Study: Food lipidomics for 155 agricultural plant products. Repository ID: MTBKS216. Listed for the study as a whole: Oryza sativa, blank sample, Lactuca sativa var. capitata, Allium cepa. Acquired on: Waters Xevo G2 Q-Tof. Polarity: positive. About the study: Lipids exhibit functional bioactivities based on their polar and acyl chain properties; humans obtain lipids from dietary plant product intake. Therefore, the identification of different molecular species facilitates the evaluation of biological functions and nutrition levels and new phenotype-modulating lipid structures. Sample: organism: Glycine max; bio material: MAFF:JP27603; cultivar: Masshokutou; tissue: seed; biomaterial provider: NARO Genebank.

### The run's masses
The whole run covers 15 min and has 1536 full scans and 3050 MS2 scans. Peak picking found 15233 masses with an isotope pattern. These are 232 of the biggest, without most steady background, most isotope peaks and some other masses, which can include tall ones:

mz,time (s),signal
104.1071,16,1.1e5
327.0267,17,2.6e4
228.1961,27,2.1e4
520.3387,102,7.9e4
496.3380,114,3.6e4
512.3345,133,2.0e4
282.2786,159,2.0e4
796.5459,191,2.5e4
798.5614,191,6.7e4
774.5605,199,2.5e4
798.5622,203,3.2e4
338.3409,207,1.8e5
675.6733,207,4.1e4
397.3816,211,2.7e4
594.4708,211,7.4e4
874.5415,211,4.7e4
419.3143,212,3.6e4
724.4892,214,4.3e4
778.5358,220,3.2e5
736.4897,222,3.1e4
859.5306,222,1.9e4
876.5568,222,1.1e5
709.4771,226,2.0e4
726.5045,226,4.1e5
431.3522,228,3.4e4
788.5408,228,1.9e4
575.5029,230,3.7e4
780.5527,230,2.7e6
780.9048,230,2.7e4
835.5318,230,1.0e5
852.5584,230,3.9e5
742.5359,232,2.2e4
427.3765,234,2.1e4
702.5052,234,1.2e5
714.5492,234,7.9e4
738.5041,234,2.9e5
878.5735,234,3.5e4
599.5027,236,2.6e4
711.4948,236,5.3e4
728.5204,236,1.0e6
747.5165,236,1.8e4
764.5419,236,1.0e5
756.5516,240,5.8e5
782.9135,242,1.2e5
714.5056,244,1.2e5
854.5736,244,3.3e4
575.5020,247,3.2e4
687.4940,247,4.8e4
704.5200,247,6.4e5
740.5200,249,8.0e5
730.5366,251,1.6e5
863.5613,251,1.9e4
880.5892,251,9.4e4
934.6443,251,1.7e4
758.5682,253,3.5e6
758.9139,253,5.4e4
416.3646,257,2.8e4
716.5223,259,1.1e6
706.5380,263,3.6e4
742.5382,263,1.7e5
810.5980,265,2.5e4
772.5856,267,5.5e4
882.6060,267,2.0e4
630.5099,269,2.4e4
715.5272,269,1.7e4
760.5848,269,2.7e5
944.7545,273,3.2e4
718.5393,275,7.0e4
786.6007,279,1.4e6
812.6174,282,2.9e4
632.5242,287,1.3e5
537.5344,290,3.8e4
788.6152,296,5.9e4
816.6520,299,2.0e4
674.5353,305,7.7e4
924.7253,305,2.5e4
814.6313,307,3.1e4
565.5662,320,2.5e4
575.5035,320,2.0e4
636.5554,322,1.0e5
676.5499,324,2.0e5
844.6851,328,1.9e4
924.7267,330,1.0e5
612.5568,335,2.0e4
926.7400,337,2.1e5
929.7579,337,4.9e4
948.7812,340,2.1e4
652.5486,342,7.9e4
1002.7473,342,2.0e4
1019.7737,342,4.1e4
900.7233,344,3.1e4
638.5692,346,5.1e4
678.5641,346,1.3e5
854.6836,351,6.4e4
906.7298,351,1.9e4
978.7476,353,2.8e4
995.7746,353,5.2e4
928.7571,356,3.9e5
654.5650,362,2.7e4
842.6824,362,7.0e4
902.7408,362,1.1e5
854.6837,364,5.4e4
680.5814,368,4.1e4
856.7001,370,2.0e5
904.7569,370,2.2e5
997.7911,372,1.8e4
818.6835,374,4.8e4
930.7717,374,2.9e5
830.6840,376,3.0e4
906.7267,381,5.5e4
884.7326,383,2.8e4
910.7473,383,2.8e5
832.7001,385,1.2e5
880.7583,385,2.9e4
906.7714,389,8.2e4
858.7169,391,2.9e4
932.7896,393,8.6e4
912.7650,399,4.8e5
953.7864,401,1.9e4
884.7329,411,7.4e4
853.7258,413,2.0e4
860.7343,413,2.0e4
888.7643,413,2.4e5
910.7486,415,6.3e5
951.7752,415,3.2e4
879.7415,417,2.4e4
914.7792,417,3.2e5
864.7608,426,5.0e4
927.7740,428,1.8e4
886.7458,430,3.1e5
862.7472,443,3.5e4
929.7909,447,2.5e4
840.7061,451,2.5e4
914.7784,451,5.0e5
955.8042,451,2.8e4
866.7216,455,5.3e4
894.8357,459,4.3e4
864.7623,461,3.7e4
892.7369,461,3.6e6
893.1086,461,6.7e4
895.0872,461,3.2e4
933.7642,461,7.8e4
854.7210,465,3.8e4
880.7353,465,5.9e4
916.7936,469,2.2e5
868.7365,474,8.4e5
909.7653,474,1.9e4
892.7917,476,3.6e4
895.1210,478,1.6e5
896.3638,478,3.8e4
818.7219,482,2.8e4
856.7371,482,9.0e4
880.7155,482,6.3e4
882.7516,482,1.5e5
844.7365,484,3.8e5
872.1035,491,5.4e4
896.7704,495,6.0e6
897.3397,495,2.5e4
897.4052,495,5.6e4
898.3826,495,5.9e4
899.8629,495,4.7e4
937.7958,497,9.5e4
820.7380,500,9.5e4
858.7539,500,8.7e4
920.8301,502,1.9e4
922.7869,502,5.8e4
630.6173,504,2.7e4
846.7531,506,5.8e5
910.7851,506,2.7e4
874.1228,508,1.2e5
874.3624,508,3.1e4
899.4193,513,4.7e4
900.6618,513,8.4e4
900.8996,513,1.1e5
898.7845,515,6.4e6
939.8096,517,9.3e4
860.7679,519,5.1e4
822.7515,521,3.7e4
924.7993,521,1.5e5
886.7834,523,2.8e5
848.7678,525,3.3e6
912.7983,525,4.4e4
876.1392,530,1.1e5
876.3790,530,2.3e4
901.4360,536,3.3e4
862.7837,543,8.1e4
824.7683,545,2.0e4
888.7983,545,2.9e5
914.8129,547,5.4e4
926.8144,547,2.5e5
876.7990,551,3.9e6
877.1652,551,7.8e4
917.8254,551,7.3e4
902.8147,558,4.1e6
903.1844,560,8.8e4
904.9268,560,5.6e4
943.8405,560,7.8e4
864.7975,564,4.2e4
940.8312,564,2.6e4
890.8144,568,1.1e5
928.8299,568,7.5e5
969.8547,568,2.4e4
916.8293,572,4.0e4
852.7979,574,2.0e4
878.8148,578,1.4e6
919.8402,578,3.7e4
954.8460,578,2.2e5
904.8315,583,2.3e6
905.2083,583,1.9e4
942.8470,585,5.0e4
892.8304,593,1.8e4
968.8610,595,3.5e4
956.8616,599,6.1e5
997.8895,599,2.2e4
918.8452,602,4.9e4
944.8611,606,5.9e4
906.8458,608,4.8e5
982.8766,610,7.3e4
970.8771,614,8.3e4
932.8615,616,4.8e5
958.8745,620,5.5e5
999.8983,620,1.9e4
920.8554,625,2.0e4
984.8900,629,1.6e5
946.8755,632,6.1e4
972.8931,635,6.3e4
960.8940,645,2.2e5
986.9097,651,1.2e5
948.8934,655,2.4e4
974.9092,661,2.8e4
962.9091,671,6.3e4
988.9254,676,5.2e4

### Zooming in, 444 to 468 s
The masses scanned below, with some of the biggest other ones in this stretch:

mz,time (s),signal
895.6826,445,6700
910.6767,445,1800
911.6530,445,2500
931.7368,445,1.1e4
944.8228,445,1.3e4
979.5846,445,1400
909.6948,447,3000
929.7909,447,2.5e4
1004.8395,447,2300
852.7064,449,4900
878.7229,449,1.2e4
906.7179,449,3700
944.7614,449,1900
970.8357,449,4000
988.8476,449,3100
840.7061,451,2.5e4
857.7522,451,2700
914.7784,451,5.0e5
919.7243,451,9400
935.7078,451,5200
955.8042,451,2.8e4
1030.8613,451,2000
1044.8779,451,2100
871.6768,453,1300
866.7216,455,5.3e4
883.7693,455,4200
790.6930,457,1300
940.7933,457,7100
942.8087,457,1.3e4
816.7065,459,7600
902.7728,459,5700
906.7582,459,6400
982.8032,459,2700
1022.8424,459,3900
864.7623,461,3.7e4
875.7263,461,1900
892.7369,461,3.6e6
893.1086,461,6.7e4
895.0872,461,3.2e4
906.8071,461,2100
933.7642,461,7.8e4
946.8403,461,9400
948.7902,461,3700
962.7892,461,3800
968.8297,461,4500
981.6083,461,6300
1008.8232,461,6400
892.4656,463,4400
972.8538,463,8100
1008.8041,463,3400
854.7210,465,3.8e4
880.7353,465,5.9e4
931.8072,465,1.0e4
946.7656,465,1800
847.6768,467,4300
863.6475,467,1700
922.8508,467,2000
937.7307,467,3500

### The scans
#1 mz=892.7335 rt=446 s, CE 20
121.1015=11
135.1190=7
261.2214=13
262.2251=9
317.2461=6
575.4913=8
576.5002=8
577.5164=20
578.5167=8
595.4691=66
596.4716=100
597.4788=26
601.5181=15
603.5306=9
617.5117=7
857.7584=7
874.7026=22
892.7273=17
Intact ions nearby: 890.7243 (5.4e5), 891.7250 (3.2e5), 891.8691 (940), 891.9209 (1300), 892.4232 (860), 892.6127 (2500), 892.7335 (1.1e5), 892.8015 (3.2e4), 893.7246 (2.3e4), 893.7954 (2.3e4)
Composition C57H98NO6+; not identified further. Class: Glycerolipids. A better scan would help confirm this.
Annotated peaks:
m/z 874.7026 C57H94O6+•
m/z 617.5117 C39H69O5+
m/z 601.5181 C39H69O4+
m/z 597.4788 C38H63NO4+•
m/z 595.4691 C39H63O4+
m/z 578.5167 C36H68NO4+
m/z 577.5164 C37H69O4+
m/z 576.5002 C36H66NO4+
m/z 317.2461 C21H33O2+
m/z 261.2214 C18H29O+
m/z 121.1015 C9H13+

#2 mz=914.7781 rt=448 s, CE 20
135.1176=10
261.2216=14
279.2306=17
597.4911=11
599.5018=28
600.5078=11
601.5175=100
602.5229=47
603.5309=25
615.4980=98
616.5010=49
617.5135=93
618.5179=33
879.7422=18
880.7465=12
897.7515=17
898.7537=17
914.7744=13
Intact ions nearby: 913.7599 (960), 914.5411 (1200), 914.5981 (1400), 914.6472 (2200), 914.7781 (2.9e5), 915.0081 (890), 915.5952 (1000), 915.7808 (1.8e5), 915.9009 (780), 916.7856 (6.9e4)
Ion formula probably C57H104NO7+.
Annotated peaks:
m/z 914.7744 precursor
m/z 898.7537 C56H100NO7+ (CH4 lost)
m/z 897.7515 C57H101O7+ (NH3 lost)
m/z 880.7465 C57H100O6+•
m/z 879.7422 C57H99O6+ (H2O + NH3 lost)
m/z 617.5135 C39H69O5+
m/z 615.4980 C39H67O5+
m/z 601.5175 C39H69O4+
m/z 599.5018 C39H67O4+
m/z 597.4911 C39H65O4+
m/z 279.2306 C18H31O2+
m/z 261.2216 C18H29O+
m/z 135.1176 C10H15+

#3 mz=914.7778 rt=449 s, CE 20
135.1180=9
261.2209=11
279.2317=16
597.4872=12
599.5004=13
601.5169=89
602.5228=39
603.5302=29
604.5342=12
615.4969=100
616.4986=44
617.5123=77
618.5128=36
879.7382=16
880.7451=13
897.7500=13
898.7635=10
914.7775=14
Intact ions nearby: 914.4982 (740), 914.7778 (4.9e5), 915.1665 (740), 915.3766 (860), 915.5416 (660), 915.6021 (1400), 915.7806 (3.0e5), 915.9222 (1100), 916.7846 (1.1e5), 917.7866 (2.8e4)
Composition C57H104NO7+; not identified further.
Annotated peaks:
m/z 914.7775 precursor
m/z 897.7500 C57H101O7+ (NH3 lost)
m/z 617.5123 C39H69O5+
m/z 615.4969 C39H67O5+
m/z 601.5169 C39H69O4+
m/z 599.5004 C39H67O4+
m/z 597.4872 C39H65O4+
m/z 279.2317 C18H31O2+
m/z 261.2209 C18H29O+

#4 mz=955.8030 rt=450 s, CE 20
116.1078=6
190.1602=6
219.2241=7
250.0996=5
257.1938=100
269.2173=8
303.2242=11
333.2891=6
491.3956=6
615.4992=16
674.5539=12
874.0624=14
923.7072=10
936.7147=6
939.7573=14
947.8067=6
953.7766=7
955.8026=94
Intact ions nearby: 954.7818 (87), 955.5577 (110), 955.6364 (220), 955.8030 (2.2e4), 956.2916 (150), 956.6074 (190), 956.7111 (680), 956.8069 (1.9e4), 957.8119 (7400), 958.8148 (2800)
Ion formula probably C59H107N2O7+. Another ion of the same compound would help confirm this. Much of the strong signal is not assigned to this ion.

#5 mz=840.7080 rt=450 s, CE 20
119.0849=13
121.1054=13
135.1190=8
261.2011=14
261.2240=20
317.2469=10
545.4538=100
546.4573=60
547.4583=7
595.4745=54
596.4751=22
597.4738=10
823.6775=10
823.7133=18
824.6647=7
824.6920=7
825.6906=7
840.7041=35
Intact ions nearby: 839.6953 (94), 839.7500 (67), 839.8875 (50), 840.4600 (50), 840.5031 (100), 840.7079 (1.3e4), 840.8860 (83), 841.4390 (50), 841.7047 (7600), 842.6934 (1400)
Lipid: TG 50:6 (C53H90O6, [M+NH4]+).
Annotated peaks:
m/z 840.7041 precursor
m/z 823.6775 C53H91O6+ (NH3 lost)
m/z 595.4745 C39H63O4+
m/z 545.4538 C35H61O4+
m/z 317.2469 C21H33O2+
m/z 119.0849 C9H11+

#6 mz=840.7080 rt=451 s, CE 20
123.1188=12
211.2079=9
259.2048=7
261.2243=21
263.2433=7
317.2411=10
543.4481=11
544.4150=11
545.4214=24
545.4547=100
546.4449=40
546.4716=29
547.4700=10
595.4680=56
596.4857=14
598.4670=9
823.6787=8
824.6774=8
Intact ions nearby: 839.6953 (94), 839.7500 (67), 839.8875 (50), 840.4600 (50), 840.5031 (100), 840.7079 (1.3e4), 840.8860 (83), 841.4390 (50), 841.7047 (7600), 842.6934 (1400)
Composition C53H94NO6+; not identified further. Class: Glycerolipids.
Annotated peaks:
m/z 824.6774 C52H90NO6+ (CH4 lost)
m/z 823.6787 C53H91O6+ (NH3 lost)
m/z 596.4857 C35H66NO6+
m/z 547.4700 C35H63O4+
m/z 546.4716 C31H64NO6+
m/z 545.4547 C35H61O4+
m/z 545.4214 C34H57O5+
m/z 544.4150 C34H56O5+•
m/z 259.2048 C18H27O+

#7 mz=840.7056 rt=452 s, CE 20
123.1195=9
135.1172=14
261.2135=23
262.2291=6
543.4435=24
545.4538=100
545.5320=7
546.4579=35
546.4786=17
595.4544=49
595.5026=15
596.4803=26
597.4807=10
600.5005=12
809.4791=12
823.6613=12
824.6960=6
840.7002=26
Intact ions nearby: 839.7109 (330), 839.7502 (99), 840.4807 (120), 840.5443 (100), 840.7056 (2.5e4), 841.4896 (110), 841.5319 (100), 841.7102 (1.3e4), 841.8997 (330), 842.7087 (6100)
Likely formula C53H90O6 ([M+NH4]+, ion C53H94NO6+). Class: Glycerolipids.
Annotated peaks:
m/z 840.7002 precursor
m/z 600.5005 C38H66NO4+
m/z 596.4803 C39H64O4+•
m/z 546.4786 C39H62O+•
m/z 545.5320 C37H69O2+
m/z 545.4538 C35H61O4+
m/z 543.4435 C35H59O4+
m/z 135.1172 C10H15+

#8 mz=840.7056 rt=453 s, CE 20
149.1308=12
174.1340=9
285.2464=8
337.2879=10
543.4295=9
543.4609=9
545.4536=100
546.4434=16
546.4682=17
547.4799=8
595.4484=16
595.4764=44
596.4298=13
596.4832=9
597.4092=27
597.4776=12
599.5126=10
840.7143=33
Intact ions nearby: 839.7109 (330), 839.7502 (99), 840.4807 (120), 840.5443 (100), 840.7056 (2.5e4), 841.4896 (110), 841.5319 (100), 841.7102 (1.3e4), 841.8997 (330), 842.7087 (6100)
triacylglycerol; TG 50:6; C53H90O6; [M+NH4]+.
Annotated peaks:
m/z 840.7143 precursor
m/z 597.4776 C38H63NO4+•
m/z 545.4536 C35H61O4+
m/z 543.4609 C32H63O6+
m/z 337.2879 C25H37+

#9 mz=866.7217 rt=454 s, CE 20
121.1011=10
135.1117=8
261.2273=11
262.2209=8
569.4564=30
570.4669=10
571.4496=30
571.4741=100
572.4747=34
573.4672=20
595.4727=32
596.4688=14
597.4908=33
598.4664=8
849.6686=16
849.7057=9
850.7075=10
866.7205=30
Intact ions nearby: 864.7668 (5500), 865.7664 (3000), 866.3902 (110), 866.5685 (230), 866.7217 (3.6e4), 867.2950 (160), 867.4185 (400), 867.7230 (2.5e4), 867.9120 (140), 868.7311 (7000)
Lipid: TG 52:7 (C55H92O6, [M+NH4]+).
Annotated peaks:
m/z 866.7205 precursor
m/z 850.7075 C55H94O6+•
m/z 597.4908 C39H65O4+
m/z 596.4688 C38H62NO4+
m/z 595.4727 C39H63O4+
m/z 571.4741 C37H63O4+
m/z 569.4564 C37H61O4+
m/z 121.1011 C9H13+

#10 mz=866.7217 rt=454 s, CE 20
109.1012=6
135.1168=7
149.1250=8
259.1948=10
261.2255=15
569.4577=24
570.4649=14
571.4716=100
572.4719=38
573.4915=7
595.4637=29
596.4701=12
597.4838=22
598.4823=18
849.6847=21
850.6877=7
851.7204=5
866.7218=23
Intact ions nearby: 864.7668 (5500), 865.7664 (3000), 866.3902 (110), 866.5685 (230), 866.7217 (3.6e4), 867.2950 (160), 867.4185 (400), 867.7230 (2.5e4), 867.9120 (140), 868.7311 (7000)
Composition C55H96NO6+; not identified further. Class: Glycerolipids.
Annotated peaks:
m/z 866.7218 precursor
m/z 598.4823 C38H64NO4+
m/z 571.4716 C37H63O4+
m/z 570.4649 C37H62O4+•
m/z 569.4577 C37H61O4+
m/z 135.1168 C10H15+
m/z 109.1012 C8H13+

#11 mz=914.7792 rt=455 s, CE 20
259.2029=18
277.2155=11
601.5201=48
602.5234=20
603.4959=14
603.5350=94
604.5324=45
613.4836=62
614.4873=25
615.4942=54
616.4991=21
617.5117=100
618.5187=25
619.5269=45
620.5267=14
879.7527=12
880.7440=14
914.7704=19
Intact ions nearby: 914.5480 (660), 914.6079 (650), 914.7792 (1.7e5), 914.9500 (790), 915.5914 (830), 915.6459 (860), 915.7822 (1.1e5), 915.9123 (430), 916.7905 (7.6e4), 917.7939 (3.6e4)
Composition C57H104NO7+; not identified further. Class: Glycerolipids.
Annotated peaks:
m/z 914.7704 precursor
m/z 880.7440 C56H98NO6+
m/z 620.5267 C38H70NO5+
m/z 619.5269 C39H71O5+
m/z 618.5187 C39H70O5+•
m/z 617.5117 C39H69O5+
m/z 613.4836 C39H65O5+
m/z 604.5324 C38H70NO4+
m/z 603.5350 C39H71O4+
m/z 603.4959 C38H67O5+
m/z 601.5201 C39H69O4+
m/z 277.2155 C18H29O2+

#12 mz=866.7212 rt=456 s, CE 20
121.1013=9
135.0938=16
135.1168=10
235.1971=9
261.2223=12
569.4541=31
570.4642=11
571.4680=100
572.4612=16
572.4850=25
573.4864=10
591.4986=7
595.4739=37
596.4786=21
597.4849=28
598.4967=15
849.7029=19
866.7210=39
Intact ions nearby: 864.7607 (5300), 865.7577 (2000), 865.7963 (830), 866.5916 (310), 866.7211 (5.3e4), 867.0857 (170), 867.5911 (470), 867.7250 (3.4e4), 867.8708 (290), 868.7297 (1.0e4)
Level 3: TG 52:7 | C55H92O6 | [M+NH4]+. Only the total of carbons and double bonds is known.
Annotated peaks:
m/z 866.7210 precursor
m/z 598.4967 C39H66O4+•
m/z 597.4849 C39H65O4+
m/z 596.4786 C39H64O4+•
m/z 595.4739 C39H63O4+
m/z 591.4986 C37H67O5+
m/z 570.4642 C37H62O4+•
m/z 569.4541 C37H61O4+
m/z 261.2223 C18H29O+
m/z 135.1168 C10H15+
m/z 121.1013 C9H13+

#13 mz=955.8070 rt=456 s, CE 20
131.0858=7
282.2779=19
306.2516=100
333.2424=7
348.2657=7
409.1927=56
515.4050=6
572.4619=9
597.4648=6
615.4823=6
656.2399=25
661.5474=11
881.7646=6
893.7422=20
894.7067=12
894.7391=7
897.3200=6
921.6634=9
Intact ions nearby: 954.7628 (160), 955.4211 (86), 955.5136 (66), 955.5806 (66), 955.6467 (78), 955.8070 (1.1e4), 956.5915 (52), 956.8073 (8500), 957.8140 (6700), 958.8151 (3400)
Composition C59H107N2O7+; not identified further. Another ion of the same compound would help confirm this.
Annotated peaks:
m/z 893.7422 C57H99NO6+•
m/z 881.7646 C57H101O6+ (C2H6N2O lost)
m/z 597.4648 C37H61N2O4+
m/z 515.4050 C28H55N2O6+
m/z 333.2424 C21H33O3+
m/z 282.2779 C18H36NO+
m/z 131.0858 C10H11+

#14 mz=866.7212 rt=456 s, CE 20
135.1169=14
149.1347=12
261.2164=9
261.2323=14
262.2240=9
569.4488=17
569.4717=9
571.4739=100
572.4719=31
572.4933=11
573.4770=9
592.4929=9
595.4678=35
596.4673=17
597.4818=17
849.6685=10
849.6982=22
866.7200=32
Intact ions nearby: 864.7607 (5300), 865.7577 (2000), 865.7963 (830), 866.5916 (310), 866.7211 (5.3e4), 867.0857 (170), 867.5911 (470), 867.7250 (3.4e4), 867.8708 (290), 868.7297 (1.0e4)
Lipid: TG 52:7 (C55H92O6, [M+NH4]+).
Annotated peaks:
m/z 866.7200 precursor
m/z 849.6982 C55H93O6+ (NH3 lost)
m/z 596.4673 C38H62NO4+
m/z 592.4929 C36H66NO5+
m/z 572.4933 C41H64O+•
m/z 571.4739 C37H63O4+
m/z 135.1169 C10H15+

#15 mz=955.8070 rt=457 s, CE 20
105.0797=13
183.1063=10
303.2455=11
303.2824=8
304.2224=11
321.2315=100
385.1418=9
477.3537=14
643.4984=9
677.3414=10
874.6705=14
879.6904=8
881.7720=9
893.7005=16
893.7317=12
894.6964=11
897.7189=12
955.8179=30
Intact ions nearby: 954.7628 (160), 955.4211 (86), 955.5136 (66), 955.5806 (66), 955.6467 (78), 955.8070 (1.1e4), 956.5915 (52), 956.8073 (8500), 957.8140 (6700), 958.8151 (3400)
Composition C59H107N2O7+; not identified further. Another ion of the same compound would help confirm this.
Annotated peaks:
m/z 955.8179 precursor
m/z 893.7317 C56H97N2O6+
m/z 881.7720 C56H101N2O5+ (C3H6O2 lost)
m/z 321.2315 C22H29N2+

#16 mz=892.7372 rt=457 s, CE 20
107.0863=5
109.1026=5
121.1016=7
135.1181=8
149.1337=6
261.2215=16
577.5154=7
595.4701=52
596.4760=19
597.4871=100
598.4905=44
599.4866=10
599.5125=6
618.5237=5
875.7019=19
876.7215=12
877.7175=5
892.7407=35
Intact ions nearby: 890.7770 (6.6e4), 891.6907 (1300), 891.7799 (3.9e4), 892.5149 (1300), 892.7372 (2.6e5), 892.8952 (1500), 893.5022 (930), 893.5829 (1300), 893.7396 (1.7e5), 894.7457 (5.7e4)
Lipid: TG 54:8 (C57H94O6, [M+NH4]+). Sum composition; the individual chains are not resolved.
Annotated peaks:
m/z 892.7407 precursor
m/z 876.7215 C57H96O6+•
m/z 618.5237 C42H68NO2+
m/z 597.4871 C39H65O4+
m/z 595.4701 C39H63O4+
m/z 261.2215 C18H29O+
m/z 121.1016 C9H13+
m/z 107.0863 C8H11+

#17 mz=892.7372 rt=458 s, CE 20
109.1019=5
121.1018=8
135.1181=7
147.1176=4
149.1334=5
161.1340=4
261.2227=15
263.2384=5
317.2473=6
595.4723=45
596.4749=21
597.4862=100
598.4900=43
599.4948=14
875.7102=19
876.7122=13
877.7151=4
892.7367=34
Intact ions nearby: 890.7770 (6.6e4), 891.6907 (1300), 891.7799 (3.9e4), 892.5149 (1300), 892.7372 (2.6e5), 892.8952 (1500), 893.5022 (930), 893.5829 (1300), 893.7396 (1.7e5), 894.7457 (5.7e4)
Lipid: TG 54:8 (C57H94O6, [M+NH4]+).
Annotated peaks:
m/z 892.7367 precursor
m/z 876.7122 C56H94NO6+ (CH4 lost)
m/z 875.7102 C57H95O6+ (NH3 lost)
m/z 597.4862 C39H65O4+
m/z 595.4723 C39H63O4+
m/z 317.2473 C21H33O2+
m/z 263.2384 C18H31O+
m/z 261.2227 C18H29O+
m/z 149.1334 C11H17+
m/z 147.1176 C11H15+
m/z 121.1018 C9H13+
m/z 109.1019 C8H13+

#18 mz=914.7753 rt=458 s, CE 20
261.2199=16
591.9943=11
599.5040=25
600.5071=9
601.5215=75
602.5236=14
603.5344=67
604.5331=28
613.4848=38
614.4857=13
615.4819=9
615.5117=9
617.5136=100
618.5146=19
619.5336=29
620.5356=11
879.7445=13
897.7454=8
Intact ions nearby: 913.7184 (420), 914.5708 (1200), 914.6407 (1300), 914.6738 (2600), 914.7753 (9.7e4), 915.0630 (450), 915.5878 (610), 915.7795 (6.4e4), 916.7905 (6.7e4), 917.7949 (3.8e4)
Composition C57H104NO7+; not identified further.
Annotated peaks:
m/z 879.7445 C57H99O6+ (H2O + NH3 lost)
m/z 617.5136 C39H69O5+
m/z 613.4848 C39H65O5+
m/z 604.5331 C38H70NO4+
m/z 603.5344 C39H71O4+
m/z 601.5215 C39H69O4+
m/z 599.5040 C39H67O4+
m/z 261.2199 C18H29O+

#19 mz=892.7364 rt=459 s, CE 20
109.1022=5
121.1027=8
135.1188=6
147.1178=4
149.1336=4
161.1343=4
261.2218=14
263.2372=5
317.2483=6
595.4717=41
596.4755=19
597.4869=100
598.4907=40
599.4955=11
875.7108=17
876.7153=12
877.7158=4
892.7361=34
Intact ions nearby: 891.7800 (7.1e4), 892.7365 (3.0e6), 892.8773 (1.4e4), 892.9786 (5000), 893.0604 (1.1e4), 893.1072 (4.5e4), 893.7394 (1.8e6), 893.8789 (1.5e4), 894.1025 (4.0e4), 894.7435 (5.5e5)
triacylglycerol; TG 54:8; C57H94O6; [M+NH4]+.
Annotated peaks:
m/z 892.7361 precursor
m/z 876.7153 C57H96O6+•
m/z 875.7108 C57H95O6+ (NH3 lost)
m/z 597.4869 C39H65O4+
m/z 595.4717 C39H63O4+
m/z 317.2483 C21H33O2+
m/z 263.2372 C18H31O+
m/z 261.2218 C18H29O+
m/z 109.1022 C8H13+

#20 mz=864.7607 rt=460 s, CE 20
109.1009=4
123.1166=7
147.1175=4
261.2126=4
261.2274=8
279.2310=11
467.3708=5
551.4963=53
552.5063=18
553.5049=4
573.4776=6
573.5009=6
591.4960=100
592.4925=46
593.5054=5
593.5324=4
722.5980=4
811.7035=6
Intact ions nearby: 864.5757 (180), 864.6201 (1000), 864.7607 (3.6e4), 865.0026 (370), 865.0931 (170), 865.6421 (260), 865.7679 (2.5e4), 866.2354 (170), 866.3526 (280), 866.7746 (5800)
Composition C53H102NO7+; not identified further.
Annotated peaks:
m/z 592.4925 C36H66NO5+
m/z 591.4960 C37H67O5+
m/z 467.3708 C28H51O5+
m/z 279.2310 C18H31O2+
m/z 123.1166 C9H15+

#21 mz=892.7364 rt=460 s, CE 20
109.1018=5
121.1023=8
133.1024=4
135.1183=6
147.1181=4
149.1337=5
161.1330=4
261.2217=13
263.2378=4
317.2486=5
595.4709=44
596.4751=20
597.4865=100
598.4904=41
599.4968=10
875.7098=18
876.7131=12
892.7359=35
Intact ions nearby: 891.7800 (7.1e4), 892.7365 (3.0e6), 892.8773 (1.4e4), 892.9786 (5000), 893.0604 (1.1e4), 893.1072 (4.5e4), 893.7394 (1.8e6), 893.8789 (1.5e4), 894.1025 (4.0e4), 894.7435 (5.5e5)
Lipid: TG 54:8 (C57H94O6, [M+NH4]+). Sum composition; the individual chains are not resolved.
Annotated peaks:
m/z 892.7359 precursor
m/z 875.7098 C57H95O6+ (NH3 lost)
m/z 597.4865 C39H65O4+
m/z 595.4709 C39H63O4+
m/z 317.2486 C21H33O2+
m/z 261.2217 C18H29O+
m/z 161.1330 C12H17+
m/z 109.1018 C8H13+

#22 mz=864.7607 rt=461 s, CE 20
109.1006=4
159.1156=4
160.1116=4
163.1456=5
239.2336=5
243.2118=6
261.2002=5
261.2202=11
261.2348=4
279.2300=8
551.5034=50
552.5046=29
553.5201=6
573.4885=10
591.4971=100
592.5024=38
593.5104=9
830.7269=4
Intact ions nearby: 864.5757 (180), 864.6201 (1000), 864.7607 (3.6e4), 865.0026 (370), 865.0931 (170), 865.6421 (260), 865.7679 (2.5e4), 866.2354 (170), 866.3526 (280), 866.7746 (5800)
Ion formula probably C53H102NO7+.
Annotated peaks:
m/z 591.4971 C37H67O5+
m/z 553.5201 C35H69O4+
m/z 551.5034 C35H67O4+
m/z 261.2202 C18H29O+
m/z 243.2118 C18H27+
m/z 160.1116 C11H14N+

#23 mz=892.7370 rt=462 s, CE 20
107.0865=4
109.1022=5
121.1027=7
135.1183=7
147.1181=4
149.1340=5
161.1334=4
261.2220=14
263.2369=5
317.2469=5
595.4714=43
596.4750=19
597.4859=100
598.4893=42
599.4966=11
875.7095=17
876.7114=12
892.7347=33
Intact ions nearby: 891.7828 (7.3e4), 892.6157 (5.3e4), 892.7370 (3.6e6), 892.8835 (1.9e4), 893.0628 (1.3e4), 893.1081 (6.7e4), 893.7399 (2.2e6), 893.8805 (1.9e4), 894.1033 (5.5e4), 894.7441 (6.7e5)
[M+NH4]+ of TG 54:8, C57H94O6 (rule-based lipid annotation).
Annotated peaks:
m/z 892.7347 precursor
m/z 876.7114 C56H94NO6+ (CH4 lost)
m/z 875.7095 C57H95O6+ (NH3 lost)
m/z 597.4859 C39H65O4+
m/z 595.4714 C39H63O4+
m/z 317.2469 C21H33O2+
m/z 263.2369 C18H31O+
m/z 261.2220 C18H29O+
m/z 161.1334 C12H17+
m/z 107.0865 C8H11+

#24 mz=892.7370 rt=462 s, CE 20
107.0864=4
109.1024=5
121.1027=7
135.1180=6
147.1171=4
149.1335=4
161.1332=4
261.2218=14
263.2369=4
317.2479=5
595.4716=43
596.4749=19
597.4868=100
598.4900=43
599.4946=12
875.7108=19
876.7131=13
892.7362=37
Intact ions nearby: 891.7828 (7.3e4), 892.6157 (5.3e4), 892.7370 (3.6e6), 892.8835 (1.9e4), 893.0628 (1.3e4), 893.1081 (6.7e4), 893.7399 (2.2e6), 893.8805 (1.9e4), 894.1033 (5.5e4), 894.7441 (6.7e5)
triacylglycerol; TG 54:8; C57H94O6; [M+NH4]+.
Annotated peaks:
m/z 892.7362 precursor
m/z 875.7108 C57H95O6+ (NH3 lost)
m/z 597.4868 C39H65O4+
m/z 595.4716 C39H63O4+
m/z 317.2479 C21H33O2+
m/z 261.2218 C18H29O+
m/z 149.1335 C11H17+
m/z 147.1171 C11H15+
m/z 107.0864 C8H11+

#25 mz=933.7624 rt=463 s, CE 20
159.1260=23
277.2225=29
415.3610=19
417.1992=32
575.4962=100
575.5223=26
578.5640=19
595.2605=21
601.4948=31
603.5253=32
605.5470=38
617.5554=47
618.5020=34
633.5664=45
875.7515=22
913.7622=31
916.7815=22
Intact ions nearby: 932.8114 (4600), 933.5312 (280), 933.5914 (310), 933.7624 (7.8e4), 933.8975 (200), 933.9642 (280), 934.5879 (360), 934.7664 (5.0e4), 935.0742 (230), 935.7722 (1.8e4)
Composition C59H101N2O6+; not identified further. Another ion of the same compound would help confirm this.
Annotated peaks:
m/z 875.7515 C58H99O5+ (CH2N2O lost)
m/z 633.5664 C40H75NO4+•
m/z 618.5020 C42H66O3+•
m/z 603.5253 C41H67N2O+
m/z 578.5640 C41H72N+
m/z 575.5223 C34H71O6+

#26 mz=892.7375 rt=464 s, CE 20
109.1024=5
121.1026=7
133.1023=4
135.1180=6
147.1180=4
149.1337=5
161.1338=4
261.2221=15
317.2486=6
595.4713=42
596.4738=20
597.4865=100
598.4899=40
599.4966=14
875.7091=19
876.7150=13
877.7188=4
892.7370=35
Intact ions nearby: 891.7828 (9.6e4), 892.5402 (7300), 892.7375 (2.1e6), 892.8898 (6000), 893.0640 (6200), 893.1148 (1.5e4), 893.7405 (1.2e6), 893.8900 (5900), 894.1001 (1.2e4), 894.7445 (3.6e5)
Level 3: TG 54:8 | C57H94O6 | [M+NH4]+.
Annotated peaks:
m/z 892.7370 precursor
m/z 876.7150 C57H96O6+•
m/z 875.7091 C57H95O6+ (NH3 lost)
m/z 597.4865 C39H65O4+
m/z 595.4713 C39H63O4+
m/z 317.2486 C21H33O2+
m/z 261.2221 C18H29O+

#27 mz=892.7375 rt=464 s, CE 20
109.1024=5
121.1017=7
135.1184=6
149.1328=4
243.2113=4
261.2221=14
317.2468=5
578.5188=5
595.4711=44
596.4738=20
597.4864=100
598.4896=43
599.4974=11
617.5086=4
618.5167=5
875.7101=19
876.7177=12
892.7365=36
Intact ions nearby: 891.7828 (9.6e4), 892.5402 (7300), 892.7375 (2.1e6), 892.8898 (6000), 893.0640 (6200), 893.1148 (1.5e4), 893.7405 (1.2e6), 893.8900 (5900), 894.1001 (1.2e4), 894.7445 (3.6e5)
Lipid: TG 54:8 (C57H94O6, [M+NH4]+).
Annotated peaks:
m/z 892.7365 precursor
m/z 876.7177 C57H96O6+•
m/z 875.7101 C57H95O6+ (NH3 lost)
m/z 597.4864 C39H65O4+
m/z 595.4711 C39H63O4+
m/z 317.2468 C21H33O2+
m/z 261.2221 C18H29O+
m/z 243.2113 C18H27+
m/z 149.1328 C11H17+
m/z 121.1017 C9H13+

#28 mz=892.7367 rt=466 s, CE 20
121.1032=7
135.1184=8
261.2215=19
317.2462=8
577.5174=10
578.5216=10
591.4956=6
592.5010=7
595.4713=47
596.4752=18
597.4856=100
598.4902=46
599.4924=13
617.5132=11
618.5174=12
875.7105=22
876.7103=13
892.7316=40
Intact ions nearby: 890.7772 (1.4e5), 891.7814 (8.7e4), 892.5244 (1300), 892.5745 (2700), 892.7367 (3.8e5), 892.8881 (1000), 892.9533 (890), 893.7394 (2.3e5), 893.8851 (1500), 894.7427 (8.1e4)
Lipid: TG 54:8 (C57H94O6, [M+NH4]+).
Annotated peaks:
m/z 892.7316 precursor
m/z 876.7103 C56H94NO6+ (CH4 lost)
m/z 875.7105 C57H95O6+ (NH3 lost)
m/z 617.5132 C39H69O5+
m/z 597.4856 C39H65O4+
m/z 595.4713 C39H63O4+
m/z 591.4956 C37H67O5+
m/z 577.5174 C37H69O4+
m/z 317.2462 C21H33O2+
m/z 261.2215 C18H29O+

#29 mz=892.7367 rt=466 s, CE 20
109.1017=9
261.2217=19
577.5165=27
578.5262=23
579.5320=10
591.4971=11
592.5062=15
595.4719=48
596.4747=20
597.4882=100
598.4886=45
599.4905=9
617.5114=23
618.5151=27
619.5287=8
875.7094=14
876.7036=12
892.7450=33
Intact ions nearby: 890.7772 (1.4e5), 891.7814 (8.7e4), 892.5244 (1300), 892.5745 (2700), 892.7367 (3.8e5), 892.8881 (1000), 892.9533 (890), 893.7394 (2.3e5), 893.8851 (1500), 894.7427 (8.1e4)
Level 3: TG 54:8 | C57H94O6 | [M+NH4]+.
Annotated peaks:
m/z 892.7450 precursor
m/z 876.7036 C56H94NO6+ (CH4 lost)
m/z 875.7094 C57H95O6+ (NH3 lost)
m/z 619.5287 C39H71O5+
m/z 617.5114 C39H69O5+
m/z 597.4882 C39H65O4+
m/z 595.4719 C39H63O4+
m/z 591.4971 C37H67O5+
m/z 577.5165 C37H69O4+
m/z 261.2217 C18H29O+
m/z 109.1017 C8H13+

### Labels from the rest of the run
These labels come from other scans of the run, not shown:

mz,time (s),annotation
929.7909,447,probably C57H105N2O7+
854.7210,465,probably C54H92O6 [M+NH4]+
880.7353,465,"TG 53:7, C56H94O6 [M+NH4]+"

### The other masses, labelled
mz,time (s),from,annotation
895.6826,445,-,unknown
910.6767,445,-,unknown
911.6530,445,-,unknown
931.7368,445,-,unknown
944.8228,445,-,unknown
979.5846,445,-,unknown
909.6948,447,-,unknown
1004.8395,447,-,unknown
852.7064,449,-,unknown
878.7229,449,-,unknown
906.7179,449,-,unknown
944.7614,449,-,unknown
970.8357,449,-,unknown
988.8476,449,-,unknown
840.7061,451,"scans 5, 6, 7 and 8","TG 50:6, C53H90O6 [M+NH4]+"
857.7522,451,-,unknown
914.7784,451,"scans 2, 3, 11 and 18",tentatively C57H104NO7+
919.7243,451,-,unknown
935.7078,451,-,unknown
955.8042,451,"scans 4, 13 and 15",tentatively C59H107N2O7+ (the spectrum may be mixed)
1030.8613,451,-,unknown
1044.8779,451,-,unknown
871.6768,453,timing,probably [M+Na]+ of the molecule that gives 866.7216 (TG 52:7)
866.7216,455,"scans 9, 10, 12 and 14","TG 52:7, C55H92O6 [M+NH4]+"
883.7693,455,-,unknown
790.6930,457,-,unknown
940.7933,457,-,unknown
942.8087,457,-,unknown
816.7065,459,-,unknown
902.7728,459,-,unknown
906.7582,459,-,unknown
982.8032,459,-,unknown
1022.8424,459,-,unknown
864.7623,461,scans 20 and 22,C53H102NO7+
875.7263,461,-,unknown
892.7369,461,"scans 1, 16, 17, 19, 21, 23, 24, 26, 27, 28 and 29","TG 54:8, C57H94O6 [M+NH4]+"
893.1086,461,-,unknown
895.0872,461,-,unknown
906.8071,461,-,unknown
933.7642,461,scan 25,probably C59H101N2O6+
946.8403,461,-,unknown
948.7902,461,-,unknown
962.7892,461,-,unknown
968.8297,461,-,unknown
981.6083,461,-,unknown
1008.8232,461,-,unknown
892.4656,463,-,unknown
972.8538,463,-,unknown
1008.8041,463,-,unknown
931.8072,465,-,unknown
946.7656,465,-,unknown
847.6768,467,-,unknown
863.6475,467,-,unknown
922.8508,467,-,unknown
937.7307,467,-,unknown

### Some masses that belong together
- At 455 s, 2 masses probably come from one molecule, TG 52:7 (C55H92O6): 866.7216 [M+NH4]+ and 871.6768 [M+Na]+.